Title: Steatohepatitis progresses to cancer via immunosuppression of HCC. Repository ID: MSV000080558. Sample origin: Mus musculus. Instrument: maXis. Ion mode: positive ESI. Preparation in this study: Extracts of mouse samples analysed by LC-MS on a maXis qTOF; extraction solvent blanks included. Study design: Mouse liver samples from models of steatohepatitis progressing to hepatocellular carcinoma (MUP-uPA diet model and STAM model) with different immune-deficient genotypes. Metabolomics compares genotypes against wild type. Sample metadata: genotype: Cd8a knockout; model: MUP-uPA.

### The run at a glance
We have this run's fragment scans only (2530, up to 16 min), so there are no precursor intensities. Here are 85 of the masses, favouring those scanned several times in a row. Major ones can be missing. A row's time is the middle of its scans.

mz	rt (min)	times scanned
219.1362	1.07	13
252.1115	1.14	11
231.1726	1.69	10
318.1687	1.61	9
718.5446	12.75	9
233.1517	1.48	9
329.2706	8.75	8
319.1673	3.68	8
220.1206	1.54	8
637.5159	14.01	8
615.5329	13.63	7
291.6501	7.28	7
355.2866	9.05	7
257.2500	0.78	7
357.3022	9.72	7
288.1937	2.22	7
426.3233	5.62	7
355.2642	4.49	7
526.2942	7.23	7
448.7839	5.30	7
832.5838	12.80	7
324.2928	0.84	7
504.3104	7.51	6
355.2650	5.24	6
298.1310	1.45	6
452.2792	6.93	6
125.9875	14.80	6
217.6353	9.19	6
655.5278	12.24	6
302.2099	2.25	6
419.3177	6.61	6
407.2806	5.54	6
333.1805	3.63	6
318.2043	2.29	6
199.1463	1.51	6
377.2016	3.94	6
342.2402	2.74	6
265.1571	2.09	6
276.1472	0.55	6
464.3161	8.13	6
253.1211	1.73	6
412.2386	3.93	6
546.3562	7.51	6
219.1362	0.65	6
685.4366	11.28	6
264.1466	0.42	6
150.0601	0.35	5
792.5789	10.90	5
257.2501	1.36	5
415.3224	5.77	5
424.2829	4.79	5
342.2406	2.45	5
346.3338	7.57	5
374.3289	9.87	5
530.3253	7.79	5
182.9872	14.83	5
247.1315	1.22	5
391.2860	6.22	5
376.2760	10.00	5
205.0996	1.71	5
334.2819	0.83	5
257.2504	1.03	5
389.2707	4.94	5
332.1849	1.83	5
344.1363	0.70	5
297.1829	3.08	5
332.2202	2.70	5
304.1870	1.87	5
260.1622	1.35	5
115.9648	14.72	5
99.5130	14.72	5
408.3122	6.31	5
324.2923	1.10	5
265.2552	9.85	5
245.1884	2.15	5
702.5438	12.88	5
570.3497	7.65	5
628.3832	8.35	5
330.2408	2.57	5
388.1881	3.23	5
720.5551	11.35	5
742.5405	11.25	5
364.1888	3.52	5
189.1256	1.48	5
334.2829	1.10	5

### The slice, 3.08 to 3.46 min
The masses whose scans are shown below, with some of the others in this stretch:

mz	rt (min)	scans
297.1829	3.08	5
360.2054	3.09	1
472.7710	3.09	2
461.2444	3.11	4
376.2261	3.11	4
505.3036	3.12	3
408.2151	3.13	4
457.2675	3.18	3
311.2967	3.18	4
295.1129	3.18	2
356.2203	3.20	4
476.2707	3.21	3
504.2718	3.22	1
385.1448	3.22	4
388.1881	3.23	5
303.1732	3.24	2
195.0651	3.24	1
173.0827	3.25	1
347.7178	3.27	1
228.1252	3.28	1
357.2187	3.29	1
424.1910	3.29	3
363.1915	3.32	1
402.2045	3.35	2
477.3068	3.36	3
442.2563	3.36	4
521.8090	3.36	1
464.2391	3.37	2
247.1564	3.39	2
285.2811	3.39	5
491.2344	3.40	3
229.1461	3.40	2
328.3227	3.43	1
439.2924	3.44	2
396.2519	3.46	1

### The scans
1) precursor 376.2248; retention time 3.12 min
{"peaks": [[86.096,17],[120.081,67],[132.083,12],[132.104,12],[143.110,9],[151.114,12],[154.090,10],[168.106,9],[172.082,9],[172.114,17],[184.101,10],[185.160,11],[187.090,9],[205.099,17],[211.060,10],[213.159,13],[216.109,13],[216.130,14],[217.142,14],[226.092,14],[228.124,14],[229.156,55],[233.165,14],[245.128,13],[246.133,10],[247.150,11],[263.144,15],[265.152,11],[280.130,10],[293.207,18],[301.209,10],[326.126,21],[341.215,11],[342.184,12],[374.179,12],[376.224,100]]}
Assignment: C20H30N3O4+; most likely C20H29N3O4 as [M+H]+. No structure assigned. A better scan would help confirm this.
Peak formulas, by exact mass: 376.224 C20H30N3O4+ (precursor); 342.184 C19H24N3O3+; 280.130 C13H18N3O4+ (C7H12 lost); 247.150 C19H19+; 245.128 C14H17N2O2+; 233.165 C14H21N2O+; 229.156 C11H21N2O3+; 228.124 C11H18NO4+; 213.159 C11H21N2O2+; 205.099 C11H13N2O2+; 172.114 C12H14N+; 151.114 C10H15O+; 132.104 C6H14NO2+; 132.083 C9H10N+; 120.081 C8H10N+; 86.096 C5H12N+
Structure candidates for C20H29N3O4 [M+H]+, most likely first: Phe-Pro-Ile, CCC(C)C(NC(=O)C1CCCN1C(=O)C(N)Cc1ccccc1)C(=O)O (0.17); Leu-Phe-Pro, CC(C)CC(N)C(=O)NC(Cc1ccccc1)C(=O)N1CCCC1C(=O)O (0.04); Ile-Phe-Pro, CCC(C)C(N)C(=O)NC(Cc1ccccc1)C(=O)N1CCCC1C(=O)O (0.03); something else (0.76)

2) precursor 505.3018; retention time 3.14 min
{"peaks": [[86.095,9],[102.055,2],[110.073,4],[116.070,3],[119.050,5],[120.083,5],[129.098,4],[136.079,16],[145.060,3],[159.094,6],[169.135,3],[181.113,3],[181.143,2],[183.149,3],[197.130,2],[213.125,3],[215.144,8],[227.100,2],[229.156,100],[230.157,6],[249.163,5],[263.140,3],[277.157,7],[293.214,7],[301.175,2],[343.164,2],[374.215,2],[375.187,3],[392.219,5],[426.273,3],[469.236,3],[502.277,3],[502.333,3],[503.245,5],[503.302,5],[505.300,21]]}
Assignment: Tentatively CCC(C)C(NC(=O)C1CCCN1C(=O)C(NC(=O)C(N)Cc1ccc(O)cc1)C(C)CC)C(=O)O or a related isomer (C26H40N4O6, [M+H]+). A better scan would help confirm this.
Peak formulas, by exact mass: 505.300 C26H41N4O6+ (precursor); 392.219 C20H30N3O5+; 293.214 C18H29O3+; 229.156 C11H21N2O3+; 215.144 C15H19O+; 159.094 C10H11N2+; 120.083 C8H10N+; 119.050 C8H7O+; 86.095 C5H12N+
Structure candidates for C26H40N4O6 [M+H]+, most likely first: CCC(C)C(NC(=O)C1CCCN1C(=O)C(NC(=O)C(N)Cc1ccc(O)cc1)C(C)CC)C(=O)O (0.34); CCC(C)C(NC(=O)C1CCCN1C(=O)C(CC(C)C)NC(=O)C(N)Cc1ccc(O)cc1)C(=O)O (in silico) (0.03); something else (0.63)

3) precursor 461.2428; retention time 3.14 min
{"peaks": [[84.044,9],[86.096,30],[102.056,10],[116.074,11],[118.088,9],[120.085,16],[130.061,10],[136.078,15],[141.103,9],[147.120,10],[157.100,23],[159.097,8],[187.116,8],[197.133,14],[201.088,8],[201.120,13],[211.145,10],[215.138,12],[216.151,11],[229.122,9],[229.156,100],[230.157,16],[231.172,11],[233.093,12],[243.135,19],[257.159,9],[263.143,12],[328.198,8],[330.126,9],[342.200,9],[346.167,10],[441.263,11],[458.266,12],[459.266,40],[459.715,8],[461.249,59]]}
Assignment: C20H37N4O6S+; most likely C20H36N4O6S as [M+H]+. No structure assigned. Class: Carboxylic acids and derivatives. A better scan would help confirm this.
Peak formulas, by exact mass: 461.249 C20H37N4O6S+ (precursor); 346.167 C16H28NO5S+; 328.198 C17H30NO3S+; 243.135 C11H19N2O4+; 233.093 C12H13N2O3+; 231.172 C11H23N2O3+; 229.156 C11H21N2O3+; 229.122 C15H17O2+; 216.151 C13H18N3+; 215.138 C10H19N2O3+; 211.145 C11H19N2O2+; 201.088 C8H13N2O4+; 197.133 C15H17+; 187.116 C10H19OS+; 159.097 C7H15N2S+; 157.100 C7H13N2O2+; 141.103 C7H13N2O+; 136.078 C8H10NO+; 130.061 C4H8N3O2+; 120.085 C5H14NS+; 118.088 C5H12NO2+; 102.056 C4H8NO2+; 86.096 C5H12N+; 84.044 C4H6NO+

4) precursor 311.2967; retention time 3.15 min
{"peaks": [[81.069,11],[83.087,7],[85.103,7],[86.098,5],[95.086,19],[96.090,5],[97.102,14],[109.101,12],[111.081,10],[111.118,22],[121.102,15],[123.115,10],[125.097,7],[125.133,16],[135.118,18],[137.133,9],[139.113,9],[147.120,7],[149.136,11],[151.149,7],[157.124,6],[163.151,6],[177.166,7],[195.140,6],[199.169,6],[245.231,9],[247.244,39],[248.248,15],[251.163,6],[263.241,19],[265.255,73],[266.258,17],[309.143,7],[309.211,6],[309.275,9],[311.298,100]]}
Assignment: Likely the lipid FA 18:1 ethyl ester (C20H38O2, [M+H]+).
Peak formulas, by exact mass: 311.298 C20H39O2+ (precursor); 265.255 C18H33O+ (C2H6O lost); 263.241 C18H31O+; 247.244 C18H31+; 199.169 C12H23O2+; 157.124 C9H17O2+; 151.149 C11H19+; 139.113 C9H15O+; 137.133 C10H17+; 135.118 C10H15+; 125.133 C9H17+; 125.097 C8H13O+; 121.102 C9H13+; 111.118 C8H15+; 111.081 C7H11O+; 109.101 C8H13+; 97.102 C7H13+; 95.086 C7H11+; 85.103 C6H13+; 83.087 C6H11+; 81.069 C6H9+

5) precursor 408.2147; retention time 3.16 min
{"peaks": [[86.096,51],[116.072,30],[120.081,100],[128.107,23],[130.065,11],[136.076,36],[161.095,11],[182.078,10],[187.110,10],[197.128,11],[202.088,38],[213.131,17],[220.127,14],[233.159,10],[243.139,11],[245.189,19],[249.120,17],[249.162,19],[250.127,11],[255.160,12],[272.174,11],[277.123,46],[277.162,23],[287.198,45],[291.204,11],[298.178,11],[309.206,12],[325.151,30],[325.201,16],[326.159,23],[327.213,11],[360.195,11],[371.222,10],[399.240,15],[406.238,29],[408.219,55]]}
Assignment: Best ion formula, uncertain: C20H30N3O6+. A better scan would help confirm this.
Peak formulas, by exact mass: 408.219 C20H30N3O6+ (precursor); 360.195 C19H26N3O4+ (CH4O2 lost); 326.159 C16H24NO6+ (C4H6N2 lost); 325.201 C18H29O5+ (C2HN3O lost); 309.206 C18H29O4+ (C2HN3O2 lost); 287.198 C14H27N2O4+; 277.123 C19H17O2+; 255.160 C14H23O4+; 250.127 C10H20NO6+; 243.139 C16H19O2+; 213.131 C15H17O+; 202.088 C12H12NO2+; 197.128 C10H17N2O2+; 187.110 C8H15N2O3+; 182.078 C4H12N3O5+; 136.076 C8H10NO+; 130.065 C9H8N+; 128.107 C7H14NO+; 120.081 C8H10N+; 116.072 C5H10NO2+; 86.096 C5H12N+
Structure candidates for C20H29N3O6 [M+H]+, most likely first: Phe-Glu-Ile, CCC(C)C(NC(=O)C(CCC(=O)O)NC(=O)C(N)Cc1ccccc1)C(=O)O (0.09); Glu-Phe-Ile, CCC(C)C(NC(=O)C(Cc1ccccc1)NC(=O)C(N)CCC(=O)O)C(=O)O (0.03); Glu-Phe-Leu, CC(C)CC(NC(=O)C(Cc1ccccc1)NC(=O)C(N)CCC(=O)O)C(=O)O (0.03); something else (0.85)

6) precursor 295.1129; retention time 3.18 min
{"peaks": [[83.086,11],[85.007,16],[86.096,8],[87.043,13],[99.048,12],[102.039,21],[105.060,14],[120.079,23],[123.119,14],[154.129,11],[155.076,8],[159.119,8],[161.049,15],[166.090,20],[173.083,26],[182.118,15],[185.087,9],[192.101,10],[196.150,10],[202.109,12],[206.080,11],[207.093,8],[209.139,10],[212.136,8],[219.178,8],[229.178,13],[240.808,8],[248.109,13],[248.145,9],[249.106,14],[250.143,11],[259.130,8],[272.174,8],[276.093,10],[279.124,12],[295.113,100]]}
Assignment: Best ion formula, uncertain: C14H19N2O3S+. A better scan would help confirm this.
Peak formulas, by exact mass: 295.113 C14H19N2O3S+ (precursor); 249.106 C13H17N2OS+ (CH2O2 lost); 207.093 C14H11N2+; 206.080 C11H12NO3+ (C3H7NS lost); 192.101 C11H14NO2+; 182.118 C10H16NO2+; 123.119 C9H15+; 102.039 C4H8NS+; 87.043 C4H7O2+; 86.096 C5H12N+; 83.086 C6H11+

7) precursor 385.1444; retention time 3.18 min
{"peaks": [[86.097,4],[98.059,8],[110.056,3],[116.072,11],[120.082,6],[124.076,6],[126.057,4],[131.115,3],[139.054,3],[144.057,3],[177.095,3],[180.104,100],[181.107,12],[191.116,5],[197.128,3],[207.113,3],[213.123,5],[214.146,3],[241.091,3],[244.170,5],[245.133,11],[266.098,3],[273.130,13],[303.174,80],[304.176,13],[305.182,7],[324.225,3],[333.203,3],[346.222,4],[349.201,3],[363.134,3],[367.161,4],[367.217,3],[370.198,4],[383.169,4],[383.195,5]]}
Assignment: Best ion formula, uncertain: C17H25N2O6S+. A better scan would help confirm this.
Peak formulas, by exact mass: 303.174 C17H23N2O3+ (H2O3S lost); 273.130 C12H21N2O3S+; 245.133 C11H21N2O2S+; 244.170 C16H22NO+; 213.123 C10H17N2O3+; 126.057 C6H8NO2+; 124.076 C7H10NO+; 120.082 C8H10N+; 116.072 C5H10NO2+; 98.059 C5H8NO+; 86.097 C5H12N+

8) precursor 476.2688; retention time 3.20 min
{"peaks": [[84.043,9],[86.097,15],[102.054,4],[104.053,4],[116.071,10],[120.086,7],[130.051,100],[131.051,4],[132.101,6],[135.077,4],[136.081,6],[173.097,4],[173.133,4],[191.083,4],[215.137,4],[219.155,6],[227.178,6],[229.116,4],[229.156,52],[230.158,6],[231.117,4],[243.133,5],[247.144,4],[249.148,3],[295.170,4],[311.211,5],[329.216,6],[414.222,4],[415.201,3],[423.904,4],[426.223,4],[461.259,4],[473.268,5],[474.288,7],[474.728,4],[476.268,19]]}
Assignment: Small ions: 116.071 C5H10NO2+, 86.097 C5H12N+. No formula scored well. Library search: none.

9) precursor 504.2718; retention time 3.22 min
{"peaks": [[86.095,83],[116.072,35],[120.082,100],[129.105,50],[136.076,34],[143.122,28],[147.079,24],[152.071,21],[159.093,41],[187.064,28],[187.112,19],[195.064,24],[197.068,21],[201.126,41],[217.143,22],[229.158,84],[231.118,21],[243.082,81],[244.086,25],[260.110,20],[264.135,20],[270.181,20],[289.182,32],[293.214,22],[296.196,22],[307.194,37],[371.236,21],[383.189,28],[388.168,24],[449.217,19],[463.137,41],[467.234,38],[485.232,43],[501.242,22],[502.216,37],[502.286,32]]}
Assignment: Small ions: 129.105 C6H13N2O+, 116.072 C5H10NO2+. No formula scored well. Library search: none.

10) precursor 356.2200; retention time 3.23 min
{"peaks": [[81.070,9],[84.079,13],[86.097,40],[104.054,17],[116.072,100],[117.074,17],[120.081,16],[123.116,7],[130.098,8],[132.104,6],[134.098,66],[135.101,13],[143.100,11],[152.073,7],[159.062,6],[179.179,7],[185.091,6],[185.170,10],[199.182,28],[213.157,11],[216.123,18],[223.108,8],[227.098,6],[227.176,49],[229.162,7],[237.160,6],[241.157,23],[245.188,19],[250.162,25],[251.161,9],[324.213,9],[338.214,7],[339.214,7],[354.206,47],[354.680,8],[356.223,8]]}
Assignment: Best ion formula, uncertain: C17H30N3O5+.
Peak formulas, by exact mass: 356.223 C17H30N3O5+ (precursor); 251.161 C10H23N2O5+; 245.188 C12H25N2O3+; 241.157 C12H21N2O3+; 237.160 C13H21N2O2+; 229.162 C16H21O+; 227.176 C12H23N2O2+; 223.108 C11H15N2O3+; 216.123 C10H18NO4+; 199.182 C11H23N2O+; 185.091 C8H13N2O3+; 179.179 C13H23+; 152.073 C8H10NO2+; 134.098 C9H12N+; 132.104 C6H14NO2+; 130.098 C5H12N3O+; 123.116 C9H15+; 120.081 C8H10N+; 116.072 C5H10NO2+; 86.097 C5H12N+; 81.070 C6H9+

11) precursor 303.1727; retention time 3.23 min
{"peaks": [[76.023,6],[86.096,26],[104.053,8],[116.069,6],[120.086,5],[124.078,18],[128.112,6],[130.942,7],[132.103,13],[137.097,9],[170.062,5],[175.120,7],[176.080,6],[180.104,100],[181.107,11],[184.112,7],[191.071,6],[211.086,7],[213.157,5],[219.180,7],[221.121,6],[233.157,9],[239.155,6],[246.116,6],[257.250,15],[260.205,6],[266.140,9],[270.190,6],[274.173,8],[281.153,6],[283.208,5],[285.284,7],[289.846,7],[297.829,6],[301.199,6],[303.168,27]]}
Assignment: C17H23N2O3+; most likely C17H22N2O3 as [M+H]+. No structure assigned. A better scan would help confirm this.
Peak formulas, by exact mass: 246.116 C14H16NO3+ (C3H7N lost); 239.155 C16H19N2+ (CH2O2 + H2O lost); 233.157 C15H21O2+ (C2H2N2O lost); 191.071 C11H11O3+; 184.112 C13H14N+; 180.104 C10H14NO2+; 170.062 C11H8NO+; 137.097 C9H13O+; 132.103 C6H14NO2+; 124.078 C7H10NO+; 86.096 C5H12N+

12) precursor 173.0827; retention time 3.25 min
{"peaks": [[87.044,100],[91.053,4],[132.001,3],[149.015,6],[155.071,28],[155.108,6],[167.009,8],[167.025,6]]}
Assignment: The ion at 87.044 would be the monomer if this is a proton-bound dimer. Ranked ion formulas (unconfirmed): C8H13O4+, score 0.82. Top candidate: [M+H]+ of C8H12O4. If C8H13O4+: assigned ions: 155.071 C8H11O3+, 91.053 C7H7+, 87.044 C4H7O2+. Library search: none.

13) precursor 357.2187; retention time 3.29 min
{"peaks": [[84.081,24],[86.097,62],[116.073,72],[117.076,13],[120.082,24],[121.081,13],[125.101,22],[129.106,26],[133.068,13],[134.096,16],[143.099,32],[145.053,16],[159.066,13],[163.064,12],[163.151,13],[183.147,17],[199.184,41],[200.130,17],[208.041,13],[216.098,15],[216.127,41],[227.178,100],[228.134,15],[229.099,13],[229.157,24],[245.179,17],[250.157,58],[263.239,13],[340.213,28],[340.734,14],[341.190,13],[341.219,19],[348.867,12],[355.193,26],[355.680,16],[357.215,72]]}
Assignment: Small ions: 163.151 C12H19+, 116.073 C5H10NO2+, 86.097 C5H12N+, 84.081 C5H10N+. Ranked ion formulas (unconfirmed): C21H29N2O3+, score 0.22. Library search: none.

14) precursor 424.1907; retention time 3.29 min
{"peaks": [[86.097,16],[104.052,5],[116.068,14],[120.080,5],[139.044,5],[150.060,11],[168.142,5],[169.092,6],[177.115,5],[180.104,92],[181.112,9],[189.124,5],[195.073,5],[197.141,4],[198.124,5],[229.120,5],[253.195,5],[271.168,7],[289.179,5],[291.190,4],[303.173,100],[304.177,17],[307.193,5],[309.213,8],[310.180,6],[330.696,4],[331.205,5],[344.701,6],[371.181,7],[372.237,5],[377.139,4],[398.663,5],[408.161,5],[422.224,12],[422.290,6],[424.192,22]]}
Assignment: Best ion formula, uncertain: C21H27N3NaO5+. This ion alone may not settle the call.
Peak formulas, by exact mass: 331.205 C19H27N2O3+ (C2NNaO2 lost); 307.193 C18H27O4+; 291.190 C20H23N2+; 180.104 C10H14NO2+; 86.097 C5H12N+

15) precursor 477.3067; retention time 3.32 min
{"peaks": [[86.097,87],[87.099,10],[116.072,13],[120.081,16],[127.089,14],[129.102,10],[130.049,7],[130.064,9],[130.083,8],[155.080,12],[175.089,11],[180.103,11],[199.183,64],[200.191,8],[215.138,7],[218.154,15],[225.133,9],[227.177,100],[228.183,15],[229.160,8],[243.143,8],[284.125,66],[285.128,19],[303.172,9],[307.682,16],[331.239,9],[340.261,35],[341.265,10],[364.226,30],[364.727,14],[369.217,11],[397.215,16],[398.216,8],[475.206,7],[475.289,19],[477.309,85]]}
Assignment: C23H42N4NaO5+; most likely C23H42N4O5 as [M+Na]+. No structure assigned. Class: Polypeptides. This ion alone may not settle the call.
Peak formulas, by exact mass: 477.309 C23H42N4NaO5+ (precursor); 243.143 C8H20N4NaO3+; 229.160 C16H21O+; 225.133 C8H18N4NaO2+; 199.183 C11H23N2O+; 180.103 C10H14NO2+; 175.089 C10H11N2O+; 129.102 C6H13N2O+; 127.089 C6H11N2O+; 116.072 C5H10NO2+; 86.097 C5H12N+

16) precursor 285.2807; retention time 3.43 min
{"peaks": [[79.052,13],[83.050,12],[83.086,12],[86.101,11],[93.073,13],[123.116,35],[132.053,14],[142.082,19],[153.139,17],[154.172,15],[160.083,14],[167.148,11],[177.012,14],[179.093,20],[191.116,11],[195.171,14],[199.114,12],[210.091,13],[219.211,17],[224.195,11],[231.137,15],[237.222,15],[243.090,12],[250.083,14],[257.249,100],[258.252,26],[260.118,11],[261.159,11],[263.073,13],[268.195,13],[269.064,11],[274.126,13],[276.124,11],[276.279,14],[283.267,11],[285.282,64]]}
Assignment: Best ion formula, uncertain: C18H37O2+. Much of the strong signal is not assigned to this ion.

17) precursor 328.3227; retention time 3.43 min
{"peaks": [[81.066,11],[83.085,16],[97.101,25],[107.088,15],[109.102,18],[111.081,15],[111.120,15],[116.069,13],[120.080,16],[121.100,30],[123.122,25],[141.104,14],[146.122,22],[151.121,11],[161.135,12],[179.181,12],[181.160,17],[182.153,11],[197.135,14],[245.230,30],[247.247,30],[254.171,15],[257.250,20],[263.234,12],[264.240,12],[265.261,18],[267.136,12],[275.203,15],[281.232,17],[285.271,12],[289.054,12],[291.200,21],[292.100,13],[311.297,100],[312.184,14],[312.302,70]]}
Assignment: Composition C20H42NO2+; not identified further. Much of the strong signal is not assigned to this ion.

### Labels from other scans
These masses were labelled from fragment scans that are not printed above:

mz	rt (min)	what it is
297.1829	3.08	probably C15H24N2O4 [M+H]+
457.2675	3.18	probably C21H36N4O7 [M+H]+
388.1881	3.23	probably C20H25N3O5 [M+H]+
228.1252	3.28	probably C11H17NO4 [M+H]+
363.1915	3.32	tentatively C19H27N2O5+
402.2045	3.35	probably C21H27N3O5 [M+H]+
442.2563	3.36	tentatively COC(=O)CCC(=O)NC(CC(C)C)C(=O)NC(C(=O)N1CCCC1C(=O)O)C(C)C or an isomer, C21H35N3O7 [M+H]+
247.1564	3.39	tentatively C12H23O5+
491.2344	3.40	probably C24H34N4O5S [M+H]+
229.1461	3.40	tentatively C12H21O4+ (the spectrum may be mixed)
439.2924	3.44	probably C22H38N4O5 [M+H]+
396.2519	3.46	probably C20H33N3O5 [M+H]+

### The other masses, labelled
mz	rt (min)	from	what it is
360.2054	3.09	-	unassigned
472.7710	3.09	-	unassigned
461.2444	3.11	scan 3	probably C20H36N4O6S [M+H]+
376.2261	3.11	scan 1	probably C20H29N3O4 [M+H]+
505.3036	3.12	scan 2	tentatively CCC(C)C(NC(=O)C1CCCN1C(=O)C(NC(=O)C(N)Cc1ccc(O)cc1)C(C)CC)C(=O)O or an isomer, C26H40N4O6 [M+H]+
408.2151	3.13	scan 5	tentatively C20H30N3O6+
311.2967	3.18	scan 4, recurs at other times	likely FA 18:1 ethyl ester, C20H38O2 [M+H]+ (perhaps background, or a peak's tail)
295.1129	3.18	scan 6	tentatively C14H19N2O3S+
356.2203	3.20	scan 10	tentatively C17H30N3O5+
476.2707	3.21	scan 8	unassigned
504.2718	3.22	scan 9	unassigned
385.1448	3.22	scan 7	tentatively C17H25N2O6S+
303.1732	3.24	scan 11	probably C17H22N2O3 [M+H]+
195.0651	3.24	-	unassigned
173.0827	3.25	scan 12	unassigned
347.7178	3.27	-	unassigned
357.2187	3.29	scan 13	unassigned
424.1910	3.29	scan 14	tentatively C21H27N3NaO5+
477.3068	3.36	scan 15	probably C23H42N4O5 [M+Na]+
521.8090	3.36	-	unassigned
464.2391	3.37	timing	probably [M+Na]+ of the molecule that gives 442.2563 (C21H35N3O7)
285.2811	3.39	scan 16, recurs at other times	tentatively C18H37O2+ (the spectrum may be mixed) (perhaps background, or a peak's tail)
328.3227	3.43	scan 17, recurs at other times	probably C20H42NO2+ (the spectrum may be mixed) (perhaps background, or a peak's tail)

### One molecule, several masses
- At 3.36 min, 2 masses probably come from one molecule, tentatively COC(=O)CCC(=O)NC(CC(C)C)C(=O)NC(C(=O)N1CCCC1C(=O)O)C(C)C or an isomer (C21H35N3O7): 442.2563 [M+H]+ and 464.2391 [M+Na]+.